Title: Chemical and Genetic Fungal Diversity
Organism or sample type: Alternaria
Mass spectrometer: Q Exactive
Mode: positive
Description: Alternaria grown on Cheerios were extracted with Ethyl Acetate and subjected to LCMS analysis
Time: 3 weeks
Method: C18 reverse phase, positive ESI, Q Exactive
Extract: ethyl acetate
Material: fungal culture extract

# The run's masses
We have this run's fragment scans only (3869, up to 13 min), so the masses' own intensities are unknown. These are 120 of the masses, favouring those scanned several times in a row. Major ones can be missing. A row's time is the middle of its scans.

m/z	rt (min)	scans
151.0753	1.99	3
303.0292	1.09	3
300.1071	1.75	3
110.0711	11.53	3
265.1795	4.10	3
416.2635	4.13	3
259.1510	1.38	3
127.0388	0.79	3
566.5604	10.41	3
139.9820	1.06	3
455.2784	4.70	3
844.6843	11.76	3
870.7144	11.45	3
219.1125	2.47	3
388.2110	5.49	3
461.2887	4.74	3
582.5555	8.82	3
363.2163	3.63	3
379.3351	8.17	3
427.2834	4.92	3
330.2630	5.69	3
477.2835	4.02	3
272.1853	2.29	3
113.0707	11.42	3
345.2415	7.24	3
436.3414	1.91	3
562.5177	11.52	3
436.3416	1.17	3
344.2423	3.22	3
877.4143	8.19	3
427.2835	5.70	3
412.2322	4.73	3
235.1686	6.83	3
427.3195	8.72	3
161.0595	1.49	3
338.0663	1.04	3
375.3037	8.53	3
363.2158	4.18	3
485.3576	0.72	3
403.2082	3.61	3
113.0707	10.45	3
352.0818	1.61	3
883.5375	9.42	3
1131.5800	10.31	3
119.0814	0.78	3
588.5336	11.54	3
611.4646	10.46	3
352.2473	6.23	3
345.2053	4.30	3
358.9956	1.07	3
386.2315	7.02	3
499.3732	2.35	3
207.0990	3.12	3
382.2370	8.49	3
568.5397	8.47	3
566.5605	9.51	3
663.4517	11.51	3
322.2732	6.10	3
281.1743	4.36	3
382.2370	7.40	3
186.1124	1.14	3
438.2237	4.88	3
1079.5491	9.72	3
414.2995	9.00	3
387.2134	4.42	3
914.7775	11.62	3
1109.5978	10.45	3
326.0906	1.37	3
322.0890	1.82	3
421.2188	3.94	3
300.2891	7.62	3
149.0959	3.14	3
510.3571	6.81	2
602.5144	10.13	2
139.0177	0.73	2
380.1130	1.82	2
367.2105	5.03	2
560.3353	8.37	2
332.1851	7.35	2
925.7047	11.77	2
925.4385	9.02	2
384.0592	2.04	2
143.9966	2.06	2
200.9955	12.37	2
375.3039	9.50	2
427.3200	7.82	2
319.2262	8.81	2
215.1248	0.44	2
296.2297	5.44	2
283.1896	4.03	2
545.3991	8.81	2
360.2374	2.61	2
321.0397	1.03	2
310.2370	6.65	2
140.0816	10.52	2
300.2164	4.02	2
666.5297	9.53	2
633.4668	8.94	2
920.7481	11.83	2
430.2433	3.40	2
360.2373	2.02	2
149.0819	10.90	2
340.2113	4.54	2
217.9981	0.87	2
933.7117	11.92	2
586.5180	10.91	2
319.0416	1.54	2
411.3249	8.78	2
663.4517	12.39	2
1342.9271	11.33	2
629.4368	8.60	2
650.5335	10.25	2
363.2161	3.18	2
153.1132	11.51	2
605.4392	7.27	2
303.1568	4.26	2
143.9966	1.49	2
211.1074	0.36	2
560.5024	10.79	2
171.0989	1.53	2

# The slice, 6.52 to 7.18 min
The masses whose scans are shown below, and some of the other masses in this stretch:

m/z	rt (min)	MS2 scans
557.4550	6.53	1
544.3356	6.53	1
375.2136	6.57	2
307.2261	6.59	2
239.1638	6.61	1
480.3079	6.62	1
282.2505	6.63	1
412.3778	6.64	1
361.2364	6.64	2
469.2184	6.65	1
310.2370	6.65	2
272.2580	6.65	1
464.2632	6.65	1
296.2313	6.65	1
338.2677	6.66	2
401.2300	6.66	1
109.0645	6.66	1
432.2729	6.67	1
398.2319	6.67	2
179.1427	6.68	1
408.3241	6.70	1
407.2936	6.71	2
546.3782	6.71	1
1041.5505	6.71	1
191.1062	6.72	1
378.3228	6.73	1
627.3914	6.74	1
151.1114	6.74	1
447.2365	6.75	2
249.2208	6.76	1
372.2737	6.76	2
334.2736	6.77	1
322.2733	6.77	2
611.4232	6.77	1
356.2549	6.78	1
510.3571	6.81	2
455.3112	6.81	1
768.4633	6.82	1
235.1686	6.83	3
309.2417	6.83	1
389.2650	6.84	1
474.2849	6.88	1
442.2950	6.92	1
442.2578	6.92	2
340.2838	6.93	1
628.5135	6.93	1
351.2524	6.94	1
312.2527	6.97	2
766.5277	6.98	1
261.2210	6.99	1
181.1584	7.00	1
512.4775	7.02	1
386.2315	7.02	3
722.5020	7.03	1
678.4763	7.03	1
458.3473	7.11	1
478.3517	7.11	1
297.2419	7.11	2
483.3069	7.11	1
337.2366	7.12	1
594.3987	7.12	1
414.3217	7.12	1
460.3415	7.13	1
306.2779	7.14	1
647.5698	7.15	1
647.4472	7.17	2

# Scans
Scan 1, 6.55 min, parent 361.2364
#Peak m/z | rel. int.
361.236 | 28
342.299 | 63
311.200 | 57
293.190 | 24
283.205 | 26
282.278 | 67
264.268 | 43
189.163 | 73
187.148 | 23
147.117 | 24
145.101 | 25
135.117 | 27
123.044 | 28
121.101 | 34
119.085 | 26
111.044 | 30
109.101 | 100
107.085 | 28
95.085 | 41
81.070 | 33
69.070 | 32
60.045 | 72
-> C22H33O4+; most likely C22H32O4 as [M+H]+. No structure assigned. Confidence 0.81.
Peak assignments:
361.236: precursor
311.200: C21H27O2+
293.190: C21H25O+
283.205: C20H27O+ loss of C2H6O3
189.163: C14H21+ loss of C8H12O4
187.148: C14H19+ loss of C8H14O4
147.117: C11H15+
145.101: C11H13+
135.117: C10H15+
123.044: C7H7O2+
119.085: C9H11+
111.044: C6H7O2+
109.101: C8H13+
107.085: C8H11+
95.085: C7H11+
81.070: C6H9+
69.070: C5H9+
Ranked candidates for C22H32O4 [M+H]+:
0.18 Guignardone Y, COC1CC(O)C2=C(CC3C(C(C)=CCC=C(C)C)CCC3(C)O2)C1=O
0.82 other

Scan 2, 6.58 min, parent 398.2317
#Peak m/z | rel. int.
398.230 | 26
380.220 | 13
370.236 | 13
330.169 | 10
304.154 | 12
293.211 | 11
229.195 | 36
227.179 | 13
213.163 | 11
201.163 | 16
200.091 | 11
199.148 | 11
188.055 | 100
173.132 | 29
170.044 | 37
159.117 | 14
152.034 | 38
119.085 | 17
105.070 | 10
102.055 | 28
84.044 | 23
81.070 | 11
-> C24H32NO4+; most likely C24H31NO4 as [M+H]+. No structure assigned. Confidence 0.93. Likely class: Pyrrolines.
Peak assignments:
398.230: precursor
370.236: C23H32NO3+ loss of CO
330.169: C19H24NO4+ loss of C5H8
304.154: C17H22NO4+ loss of C7H10
293.211: C18H29O3+ loss of C6H3NO
229.195: C17H25+ loss of C7H7NO4
227.179: C17H23+ loss of C7H9NO4
213.163: C16H21+ loss of C8H11NO4
201.163: C15H21+ loss of C9H11NO4
200.091: C9H14NO4+ loss of C15H18
199.148: C15H19+ loss of C9H13NO4
173.132: C13H17+
170.044: C7H8NO4+
159.117: C12H15+
152.034: C7H6NO3+
119.085: C9H11+
105.070: C8H9+
102.055: C4H8NO2+
84.044: C4H6NO+
81.070: C6H9+
Ranked candidates for C24H31NO4 [M+H]+:
0.15 Altercrasin E, CC=CC1C=C2C=CC3CC(C)CCC3C2(C)C(=O)C12C(=O)NC(C(C)O)C2=O
0.10 CC=CC=CC1C=CC2CC(C)C=CC2C1(C)C(O)=C1C(=O)NC(C(C)O)C1=O (in silico)
0.75 other

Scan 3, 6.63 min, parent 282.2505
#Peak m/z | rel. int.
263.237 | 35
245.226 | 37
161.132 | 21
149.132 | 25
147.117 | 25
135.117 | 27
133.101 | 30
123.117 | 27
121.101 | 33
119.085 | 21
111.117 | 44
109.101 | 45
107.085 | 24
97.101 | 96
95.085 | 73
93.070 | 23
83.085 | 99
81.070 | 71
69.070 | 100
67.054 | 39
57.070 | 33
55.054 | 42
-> Tentative composition C18H33O2+. What was isolated is the M+1 isotope of that ion. Confidence 0.83.

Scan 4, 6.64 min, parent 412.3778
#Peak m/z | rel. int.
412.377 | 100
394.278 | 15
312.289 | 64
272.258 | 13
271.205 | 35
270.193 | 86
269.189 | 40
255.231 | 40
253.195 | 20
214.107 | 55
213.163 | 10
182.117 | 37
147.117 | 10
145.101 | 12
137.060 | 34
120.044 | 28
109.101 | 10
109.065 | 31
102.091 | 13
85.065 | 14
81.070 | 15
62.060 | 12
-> Tentative composition C25H50NO3+. Confidence 0.67.
Peak assignments:
412.377: precursor
312.289: C19H38NO2+ loss of C6H12O
272.258: C16H34NO2+ loss of C9H16O
255.231: C16H31O2+ loss of C9H19NO
213.163: C16H21+
182.117: C10H16NO2+
147.117: C11H15+
145.101: C11H13+
137.060: C8H9O2+
109.101: C8H13+
109.065: C7H9O+
102.091: C5H12NO+
85.065: C5H9O+
81.070: C6H9+
62.060: C2H8NO+
Ranked candidates for C25H49NO3 [M+H]+:
0.15 CCCCCCCCCCCCCC(=O)OCCN1C(C)(C)CC(O)CC1(C)C (in silico)
0.85 other

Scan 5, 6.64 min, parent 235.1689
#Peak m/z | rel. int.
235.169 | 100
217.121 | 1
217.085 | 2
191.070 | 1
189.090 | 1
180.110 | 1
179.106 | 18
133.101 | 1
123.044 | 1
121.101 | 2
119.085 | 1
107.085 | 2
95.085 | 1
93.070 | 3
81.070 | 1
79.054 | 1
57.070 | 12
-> [M+H]+ of C15H22O2, probably 3,5-Ditert-butyl-4-hydroxybenzaldehyde, CC(C)(C)c1cc(C=O)cc(C(C)(C)C)c1O. Confidence 0.83.
Peak assignments:
235.169: precursor
179.106: C11H15O2+ (*c1cc(C=O)cc(C(C)(C)C)c1O)
133.101: C10H13+ loss of C5H10O2
123.044: C7H7O2+ loss of C8H16
119.085: C9H11+ loss of C6H12O2
107.085: C8H11+ loss of C7H12O2
95.085: C7H11+ loss of C8H12O2
93.070: C7H9+ loss of C8H14O2
81.070: C6H9+ loss of C9H14O2
79.054: C6H7+ loss of C9H16O2
57.070: C4H9+ (*C(C)(C)C)
Ranked candidates for C15H22O2 [M+H]+:
0.83 3,5-Ditert-butyl-4-hydroxybenzaldehyde, CC(C)(C)c1cc(C=O)cc(C(C)(C)C)c1O
0.06 3,5-Di-tert-butylsalicylaldehyde, CC(C)(C)c1cc(C=O)c(O)c(C(C)(C)C)c1
0.11 other

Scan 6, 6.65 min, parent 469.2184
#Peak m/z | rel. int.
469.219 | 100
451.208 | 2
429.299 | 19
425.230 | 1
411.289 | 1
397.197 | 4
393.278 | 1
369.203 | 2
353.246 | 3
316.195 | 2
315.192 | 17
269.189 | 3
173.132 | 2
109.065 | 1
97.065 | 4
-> C25H34NaO7+; most likely C25H34O7 as [M+Na]+. No structure assigned. Confidence 0.97.
Peak assignments:
469.219: precursor
451.208: C25H32NaO6+ loss of H2O
425.230: C24H34NaO5+ loss of CO2
397.197: C22H30NaO5+ loss of C3H4O2
369.203: C21H30NaO4+ loss of C4H4O3
315.192: C18H28NaO3+ loss of C7H6O4
269.189: C19H25O+
173.132: C13H17+
109.065: C7H9O+
97.065: C6H9O+

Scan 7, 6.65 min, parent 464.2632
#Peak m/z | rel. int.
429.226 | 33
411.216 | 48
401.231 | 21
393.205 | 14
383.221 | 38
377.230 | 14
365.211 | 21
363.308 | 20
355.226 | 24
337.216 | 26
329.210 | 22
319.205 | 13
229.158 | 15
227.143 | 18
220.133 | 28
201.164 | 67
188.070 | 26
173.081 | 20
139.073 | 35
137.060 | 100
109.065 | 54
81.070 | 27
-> Elutes with scan 6, and together they fit one molecule, C25H34O7, as [M+Na]+ there and [M+NH4]+ here. So this ion is probably C25H38NO7+.
Peak assignments:
429.226: C25H33O6+ loss of H2O + NH3
411.216: C25H31O5+ loss of 2 H2O + NH3
401.231: C24H33O5+ loss of CH5NO2
393.205: C25H29O4+
383.221: C24H31O4+
365.211: C24H29O3+
355.226: C23H31O3+ loss of C2H7NO4
337.216: C23H29O2+
329.210: C21H29O3+ loss of C4H9NO4
319.205: C23H27O+
229.158: C16H21O+
227.143: C16H19O+
220.133: C13H18NO2+
201.164: C15H21+
188.070: C11H10NO2+
173.081: C8H13O4+
137.060: C8H9O2+
109.065: C7H9O+
81.070: C6H9+

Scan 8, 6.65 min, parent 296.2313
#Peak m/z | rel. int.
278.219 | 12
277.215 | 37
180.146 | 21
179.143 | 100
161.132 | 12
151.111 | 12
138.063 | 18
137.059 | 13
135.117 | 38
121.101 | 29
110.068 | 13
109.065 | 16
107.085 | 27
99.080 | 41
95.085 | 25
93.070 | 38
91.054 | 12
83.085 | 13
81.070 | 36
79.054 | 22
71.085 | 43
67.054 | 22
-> Low-mass fragments fit 161.132 C12H17+, 151.111 C10H15O+, 135.117 C10H15+, 109.065 C7H9O+, 107.085 C8H11+, 99.080 C6H11O+, 95.085 C7H11+, 93.070 C7H9+, 91.054 C7H7+, 83.085 C6H11+, 81.070 C6H9+, 79.054 C6H7+, 71.085 C5H11+, 67.054 C5H7+. No confident formula. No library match.

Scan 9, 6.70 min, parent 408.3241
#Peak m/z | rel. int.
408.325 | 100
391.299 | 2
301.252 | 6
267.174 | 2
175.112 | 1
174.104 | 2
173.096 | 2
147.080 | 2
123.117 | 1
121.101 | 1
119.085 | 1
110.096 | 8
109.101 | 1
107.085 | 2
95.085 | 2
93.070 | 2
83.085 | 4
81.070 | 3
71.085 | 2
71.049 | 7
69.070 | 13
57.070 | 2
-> Tentative composition C28H42NO+. Confidence 0.59.
Peak assignments:
408.325: precursor
391.299: C28H39O+ loss of NH3
301.252: C21H33O+ loss of C7H9N
267.174: C19H23O+ loss of C9H19N
175.112: C12H15O+
174.104: C12H14O+•
173.096: C12H13O+
147.080: C10H11O+
123.117: C9H15+
119.085: C9H11+
110.096: C7H12N+
109.101: C8H13+
107.085: C8H11+
95.085: C7H11+
93.070: C7H9+
83.085: C6H11+
81.070: C6H9+
71.085: C5H11+
71.049: C4H7O+
69.070: C5H9+
57.070: C4H9+

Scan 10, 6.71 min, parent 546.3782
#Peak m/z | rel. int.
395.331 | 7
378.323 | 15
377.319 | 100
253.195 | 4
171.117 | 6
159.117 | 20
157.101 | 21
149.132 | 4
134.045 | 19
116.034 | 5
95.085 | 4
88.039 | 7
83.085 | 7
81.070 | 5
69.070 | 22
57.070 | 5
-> Precursor ion composition C32H52NO6+; no structure assigned.
Peak assignments:
395.331: C28H43O+ loss of C4H9NO5
377.319: C28H41+ loss of C4H11NO6
253.195: C19H25+
171.117: C13H15+
159.117: C12H15+
157.101: C12H13+
149.132: C11H17+
95.085: C7H11+
83.085: C6H11+
81.070: C6H9+
69.070: C5H9+
57.070: C4H9+

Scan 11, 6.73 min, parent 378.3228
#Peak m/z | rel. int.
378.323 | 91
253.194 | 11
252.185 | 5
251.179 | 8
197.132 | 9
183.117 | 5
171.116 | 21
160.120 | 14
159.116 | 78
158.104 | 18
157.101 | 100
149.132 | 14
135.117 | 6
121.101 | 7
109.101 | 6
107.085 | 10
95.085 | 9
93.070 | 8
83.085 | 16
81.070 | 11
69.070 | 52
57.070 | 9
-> Tentative composition C28H41+. What was isolated is the M+1 isotope of that ion. Confidence 0.68.

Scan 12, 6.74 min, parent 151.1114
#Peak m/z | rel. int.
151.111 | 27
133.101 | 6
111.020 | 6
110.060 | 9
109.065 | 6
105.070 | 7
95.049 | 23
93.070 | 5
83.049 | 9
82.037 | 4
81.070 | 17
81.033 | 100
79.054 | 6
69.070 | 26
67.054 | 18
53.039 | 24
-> Composition C10H15O+; not identified further. Confidence 1.00.
Peak assignments:
151.111: precursor
133.101: C10H13+ loss of H2O
109.065: C7H9O+ loss of C3H6
105.070: C8H9+ loss of C2H6O
95.049: C6H7O+ loss of C4H8
93.070: C7H9+ loss of C3H6O
83.049: C5H7O+ loss of C5H8
81.070: C6H9+ loss of C4H6O
81.033: C5H5O+ loss of C5H10
79.054: C6H7+ loss of C4H8O
69.070: C5H9+ loss of C5H6O
67.054: C5H7+ loss of C5H8O
53.039: C4H5+ loss of C6H10O

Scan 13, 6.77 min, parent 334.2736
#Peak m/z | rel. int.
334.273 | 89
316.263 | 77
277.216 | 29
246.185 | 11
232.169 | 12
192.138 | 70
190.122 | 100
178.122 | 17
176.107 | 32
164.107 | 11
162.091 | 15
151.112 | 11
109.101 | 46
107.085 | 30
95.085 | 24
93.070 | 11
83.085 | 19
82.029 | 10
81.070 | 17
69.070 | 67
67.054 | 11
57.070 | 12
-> C21H36NO2+; most likely C21H35NO2 as [M+H]+. No structure assigned. Confidence 0.83.
Peak assignments:
334.273: precursor
316.263: C21H34NO+ loss of H2O
277.216: C18H29O2+ loss of C3H7N
246.185: C16H24NO+ loss of C5H12O
232.169: C15H22NO+ loss of C6H14O
192.138: C12H18NO+ loss of C9H18O
190.122: C12H16NO+ loss of C9H20O
178.122: C11H16NO+ loss of C10H20O
176.107: C11H14NO+ loss of C10H22O
164.107: C10H14NO+ loss of C11H22O
162.091: C10H12NO+ loss of C11H24O
151.112: C10H15O+ loss of C11H21NO
109.101: C8H13+
107.085: C8H11+
95.085: C7H11+
93.070: C7H9+
83.085: C6H11+
82.029: C4H4NO+
81.070: C6H9+
69.070: C5H9+
67.054: C5H7+
57.070: C4H9+

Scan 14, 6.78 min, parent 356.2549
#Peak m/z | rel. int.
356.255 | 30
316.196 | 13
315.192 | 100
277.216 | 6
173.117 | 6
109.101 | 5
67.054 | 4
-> Appears at about the same time as scan 13, and together they fit one molecule, C21H35NO2, as [M+H]+ there and [M+Na]+ here. That would make the ion C21H35NNaO2+.

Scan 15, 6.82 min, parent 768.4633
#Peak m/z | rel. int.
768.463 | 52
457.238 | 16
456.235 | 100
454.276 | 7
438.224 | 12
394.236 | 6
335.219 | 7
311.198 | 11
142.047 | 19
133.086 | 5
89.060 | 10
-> Low-mass fragments fit 133.086 C6H13O3+, 89.060 C4H9O2+. No confident formula. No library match.

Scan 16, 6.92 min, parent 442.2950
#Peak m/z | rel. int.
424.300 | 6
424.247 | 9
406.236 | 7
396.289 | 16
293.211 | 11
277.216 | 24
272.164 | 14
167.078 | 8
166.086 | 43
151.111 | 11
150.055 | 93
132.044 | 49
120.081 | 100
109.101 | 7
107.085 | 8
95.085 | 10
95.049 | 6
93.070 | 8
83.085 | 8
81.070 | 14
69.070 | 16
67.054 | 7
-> C27H40NO4+; most likely C27H39NO4 as [M+H]+. No structure assigned. Confidence 0.98. Likely class: Carboxylic acids and derivatives.
Peak assignments:
396.289: C26H38NO2+ loss of CH2O2
293.211: C18H29O3+ loss of C9H11NO
277.216: C18H29O2+ loss of C9H11NO2
272.164: C17H22NO2+ loss of C10H18O2
166.086: C9H12NO2+
151.111: C10H15O+
150.055: C8H8NO2+
132.044: C8H6NO+
120.081: C8H10N+
109.101: C8H13+
107.085: C8H11+
95.085: C7H11+
95.049: C6H7O+
93.070: C7H9+
83.085: C6H11+
81.070: C6H9+
69.070: C5H9+
67.054: C5H7+

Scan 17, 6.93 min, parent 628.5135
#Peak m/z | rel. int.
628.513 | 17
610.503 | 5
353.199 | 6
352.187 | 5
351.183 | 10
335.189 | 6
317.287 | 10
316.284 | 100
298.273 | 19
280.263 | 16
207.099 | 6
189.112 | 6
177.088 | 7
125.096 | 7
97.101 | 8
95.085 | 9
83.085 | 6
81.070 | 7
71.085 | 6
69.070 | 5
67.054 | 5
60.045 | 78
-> C36H70NO7+; most likely C36H69NO7 as [M+H]+. No structure assigned. Confidence 0.76.
Peak assignments:
628.513: precursor
610.503: C36H68NO6+ loss of H2O
316.284: C18H38NO3+
298.273: C18H36NO2+
280.263: C18H34NO+
189.112: C9H17O4+
125.096: C8H13O+
97.101: C7H13+
95.085: C7H11+
83.085: C6H11+
81.070: C6H9+
71.085: C5H11+
69.070: C5H9+
67.054: C5H7+
60.045: C2H6NO+

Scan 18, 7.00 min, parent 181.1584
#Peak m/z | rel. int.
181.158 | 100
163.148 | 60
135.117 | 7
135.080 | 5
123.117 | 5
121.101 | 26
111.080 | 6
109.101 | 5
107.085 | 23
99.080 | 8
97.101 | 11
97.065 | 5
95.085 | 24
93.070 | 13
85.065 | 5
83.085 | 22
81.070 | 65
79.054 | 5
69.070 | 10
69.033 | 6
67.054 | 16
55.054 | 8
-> Composition C12H21O+; not identified further. Confidence 1.00.
Peak assignments:
181.158: precursor
163.148: C12H19+ loss of H2O
135.117: C10H15+ loss of C2H6O
123.117: C9H15+ loss of C3H6O
111.080: C7H11O+ loss of C5H10
109.101: C8H13+ loss of C4H8O
107.085: C8H11+ loss of C4H10O
99.080: C6H11O+ loss of C6H10
97.101: C7H13+ loss of C5H8O
97.065: C6H9O+ loss of C6H12
95.085: C7H11+ loss of C5H10O
93.070: C7H9+ loss of C5H12O
85.065: C5H9O+ loss of C7H12
83.085: C6H11+ loss of C6H10O
81.070: C6H9+ loss of C6H12O
79.054: C6H7+ loss of C6H14O
69.070: C5H9+ loss of C7H12O
69.033: C4H5O+ loss of C8H16
67.054: C5H7+ loss of C7H14O
55.054: C4H7+ loss of C8H14O

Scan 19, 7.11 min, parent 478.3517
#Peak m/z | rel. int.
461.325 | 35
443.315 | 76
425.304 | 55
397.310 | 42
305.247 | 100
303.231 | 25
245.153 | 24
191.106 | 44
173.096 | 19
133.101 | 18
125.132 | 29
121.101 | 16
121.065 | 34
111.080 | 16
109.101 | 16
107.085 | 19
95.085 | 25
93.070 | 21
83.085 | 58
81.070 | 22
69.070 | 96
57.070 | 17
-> Composition C28H48NO5+; not identified further. Confidence 1.00.
Peak assignments:
461.325: C28H45O5+ loss of NH3
443.315: C28H43O4+ loss of H2O + NH3
425.304: C28H41O3+ loss of 2 H2O + NH3
397.310: C27H41O2+
305.247: C20H33O2+ loss of C8H15NO3
303.231: C20H31O2+ loss of C8H17NO3
245.153: C16H21O2+
191.106: C12H15O2+
173.096: C12H13O+
133.101: C10H13+
125.132: C9H17+
121.065: C8H9O+
111.080: C7H11O+
109.101: C8H13+
107.085: C8H11+
95.085: C7H11+
93.070: C7H9+
83.085: C6H11+
81.070: C6H9+
69.070: C5H9+
57.070: C4H9+

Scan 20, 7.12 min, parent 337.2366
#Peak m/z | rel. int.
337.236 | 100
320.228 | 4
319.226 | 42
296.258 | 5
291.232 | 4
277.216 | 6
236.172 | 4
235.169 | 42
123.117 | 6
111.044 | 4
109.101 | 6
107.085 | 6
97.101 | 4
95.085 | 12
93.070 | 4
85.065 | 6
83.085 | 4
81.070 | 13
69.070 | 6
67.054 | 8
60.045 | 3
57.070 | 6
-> Composition C20H33O4+; not identified further. Confidence 0.99.
Peak assignments:
337.236: precursor
319.226: C20H31O3+ loss of H2O
291.232: C19H31O2+ loss of CH2O2
277.216: C18H29O2+ loss of C2H4O2
235.169: C15H23O2+ loss of C5H10O2
123.117: C9H15+
111.044: C6H7O2+
109.101: C8H13+
107.085: C8H11+
97.101: C7H13+
95.085: C7H11+
93.070: C7H9+
85.065: C5H9O+
83.085: C6H11+
81.070: C6H9+
69.070: C5H9+
67.054: C5H7+
57.070: C4H9+

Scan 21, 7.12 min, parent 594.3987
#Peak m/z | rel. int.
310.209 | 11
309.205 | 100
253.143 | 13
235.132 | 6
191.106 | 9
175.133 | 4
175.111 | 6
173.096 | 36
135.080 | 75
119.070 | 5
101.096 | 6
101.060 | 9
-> C33H56NO8+; most likely C33H52O8 as [M+NH4]+. No structure assigned. Confidence 0.99. Likely class: Benzene and substituted derivatives.
Peak assignments:
309.205: C18H29O4+
253.143: C14H21O4+
235.132: C14H19O3+
191.106: C12H15O2+
175.133: C9H19O3+
175.111: C12H15O+
173.096: C12H13O+
135.080: C9H11O+
119.070: C5H11O3+
101.096: C6H13O+
101.060: C5H9O2+
Ranked candidates for C33H52O8 [M+NH4]+:
0.21 CCCCOCCOCC(O)COc1ccc(C(C)(C)c2ccc(OCC(O)COCCOCCCC)cc2)cc1 (in silico)
0.79 other

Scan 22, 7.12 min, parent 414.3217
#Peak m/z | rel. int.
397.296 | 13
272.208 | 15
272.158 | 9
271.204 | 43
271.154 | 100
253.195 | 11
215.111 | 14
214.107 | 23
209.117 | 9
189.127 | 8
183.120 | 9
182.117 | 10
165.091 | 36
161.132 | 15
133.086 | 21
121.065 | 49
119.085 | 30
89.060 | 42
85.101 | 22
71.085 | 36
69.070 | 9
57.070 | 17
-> Composition C23H44NO5+; not identified further. Confidence 0.99.
Peak assignments:
271.154: C14H23O5+ loss of C9H21N
214.107: C10H16NO4+
209.117: C12H17O3+
189.127: C13H17O+
182.117: C10H16NO2+
165.091: C10H13O2+
161.132: C12H17+
121.065: C8H9O+
119.085: C9H11+
85.101: C6H13+
71.085: C5H11+
69.070: C5H9+
57.070: C4H9+

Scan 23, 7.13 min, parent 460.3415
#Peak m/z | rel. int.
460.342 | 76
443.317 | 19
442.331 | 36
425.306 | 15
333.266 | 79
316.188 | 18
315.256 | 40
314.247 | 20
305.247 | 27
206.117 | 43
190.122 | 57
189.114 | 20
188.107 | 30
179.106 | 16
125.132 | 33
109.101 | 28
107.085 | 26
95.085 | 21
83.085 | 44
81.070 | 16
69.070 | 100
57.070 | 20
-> Composition C28H46NO4+; not identified further. Confidence 0.97.
Peak assignments:
460.342: precursor
442.331: C28H44NO3+ loss of H2O
425.306: C28H41O3+ loss of H2O + NH3
333.266: C21H35NO2+•
315.256: C21H33NO+•
314.247: C21H32NO+ loss of C7H14O3
305.247: C20H33O2+ loss of C8H13NO2
206.117: C12H16NO2+
190.122: C12H16NO+
189.114: C12H15NO+•
188.107: C12H14NO+
179.106: C11H15O2+
125.132: C9H17+
109.101: C8H13+
107.085: C8H11+
95.085: C7H11+
83.085: C6H11+
81.070: C6H9+
69.070: C5H9+
57.070: C4H9+

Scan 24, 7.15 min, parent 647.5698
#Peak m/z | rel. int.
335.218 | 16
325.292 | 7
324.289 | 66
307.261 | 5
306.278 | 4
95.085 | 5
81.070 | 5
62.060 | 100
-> Composition C40H75N2O4+; not identified further. Confidence 0.94.
Peak assignments:
324.289: C20H38NO2+
306.278: C20H36NO+
95.085: C7H11+
81.070: C6H9+
62.060: C2H8NO+

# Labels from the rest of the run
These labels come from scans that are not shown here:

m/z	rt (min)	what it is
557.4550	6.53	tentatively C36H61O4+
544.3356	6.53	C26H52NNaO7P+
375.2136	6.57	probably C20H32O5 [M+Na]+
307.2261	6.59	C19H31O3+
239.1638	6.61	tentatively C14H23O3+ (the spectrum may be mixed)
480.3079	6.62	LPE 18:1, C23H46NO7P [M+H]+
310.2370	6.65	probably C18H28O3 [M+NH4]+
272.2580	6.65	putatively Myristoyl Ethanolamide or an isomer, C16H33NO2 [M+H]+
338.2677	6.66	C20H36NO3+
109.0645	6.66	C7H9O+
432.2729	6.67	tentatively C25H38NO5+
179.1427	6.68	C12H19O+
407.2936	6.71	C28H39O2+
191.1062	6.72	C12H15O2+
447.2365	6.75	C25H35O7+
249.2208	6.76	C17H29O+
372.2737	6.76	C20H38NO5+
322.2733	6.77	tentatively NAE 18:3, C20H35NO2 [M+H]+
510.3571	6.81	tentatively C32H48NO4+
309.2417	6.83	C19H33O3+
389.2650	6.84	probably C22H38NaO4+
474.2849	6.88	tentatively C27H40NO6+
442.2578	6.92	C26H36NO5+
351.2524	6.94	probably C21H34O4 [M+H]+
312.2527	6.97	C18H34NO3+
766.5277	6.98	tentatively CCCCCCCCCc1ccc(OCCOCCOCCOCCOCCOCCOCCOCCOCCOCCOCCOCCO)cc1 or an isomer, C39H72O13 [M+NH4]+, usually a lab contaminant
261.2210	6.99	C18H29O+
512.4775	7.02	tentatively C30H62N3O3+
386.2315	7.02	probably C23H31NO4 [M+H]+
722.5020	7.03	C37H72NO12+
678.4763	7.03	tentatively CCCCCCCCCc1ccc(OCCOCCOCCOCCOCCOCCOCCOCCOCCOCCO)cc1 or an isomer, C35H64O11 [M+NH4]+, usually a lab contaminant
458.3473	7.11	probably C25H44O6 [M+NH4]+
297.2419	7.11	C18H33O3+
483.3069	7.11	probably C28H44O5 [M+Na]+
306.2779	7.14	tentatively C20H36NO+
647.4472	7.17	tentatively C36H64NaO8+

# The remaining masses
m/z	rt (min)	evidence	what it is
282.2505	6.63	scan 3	perhaps an isotope peak of C18H33O2+
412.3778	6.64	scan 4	tentatively C25H50NO3+
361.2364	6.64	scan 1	probably C22H32O4 [M+H]+
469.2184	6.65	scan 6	probably C25H34O7 [M+Na]+
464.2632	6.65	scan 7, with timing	probably [M+NH4]+ of the molecule that gives 469.2184 (C25H34O7)
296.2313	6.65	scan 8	unlabelled
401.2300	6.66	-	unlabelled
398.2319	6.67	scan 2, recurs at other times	probably C24H31NO4 [M+H]+ (perhaps background, or a peak's tail)
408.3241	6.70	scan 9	tentatively C28H42NO+
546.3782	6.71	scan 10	C32H52NO6+
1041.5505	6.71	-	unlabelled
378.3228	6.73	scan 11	perhaps an isotope peak of C28H41+
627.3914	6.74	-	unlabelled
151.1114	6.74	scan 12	C10H15O+
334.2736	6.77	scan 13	probably C21H35NO2 [M+H]+
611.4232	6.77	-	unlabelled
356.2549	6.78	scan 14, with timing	probably [M+Na]+ of the molecule that gives 334.2736 (C21H35NO2)
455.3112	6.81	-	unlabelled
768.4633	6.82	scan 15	unlabelled
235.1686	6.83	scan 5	likely 3,5-Ditert-butyl-4-hydroxybenzaldehyde, C15H22O2 [M+H]+, usually a lab contaminant
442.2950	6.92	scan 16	probably C27H39NO4 [M+H]+
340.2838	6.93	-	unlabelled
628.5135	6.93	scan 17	probably C36H69NO7 [M+H]+
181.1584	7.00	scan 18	C12H21O+
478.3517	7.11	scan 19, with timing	probably [M+NH4]+ of the molecule that gives 483.3069 (C28H44O5)
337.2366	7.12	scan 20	C20H33O4+
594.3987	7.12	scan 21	probably C33H52O8 [M+NH4]+
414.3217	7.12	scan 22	C23H44NO5+
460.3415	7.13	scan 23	C28H46NO4+
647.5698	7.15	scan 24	C40H75N2O4+

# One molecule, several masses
- At 6.65 min, 2 masses probably come from one molecule, C25H34O7: 469.2184 [M+Na]+ and 464.2632 [M+NH4]+.
- At 6.77 min, 2 masses probably come from one molecule, C21H35NO2: 334.2736 [M+H]+ and 356.2549 [M+Na]+.
- At 7.11 min, 2 masses probably come from one molecule, C28H44O5: 483.3069 [M+Na]+ and 478.3517 [M+NH4]+.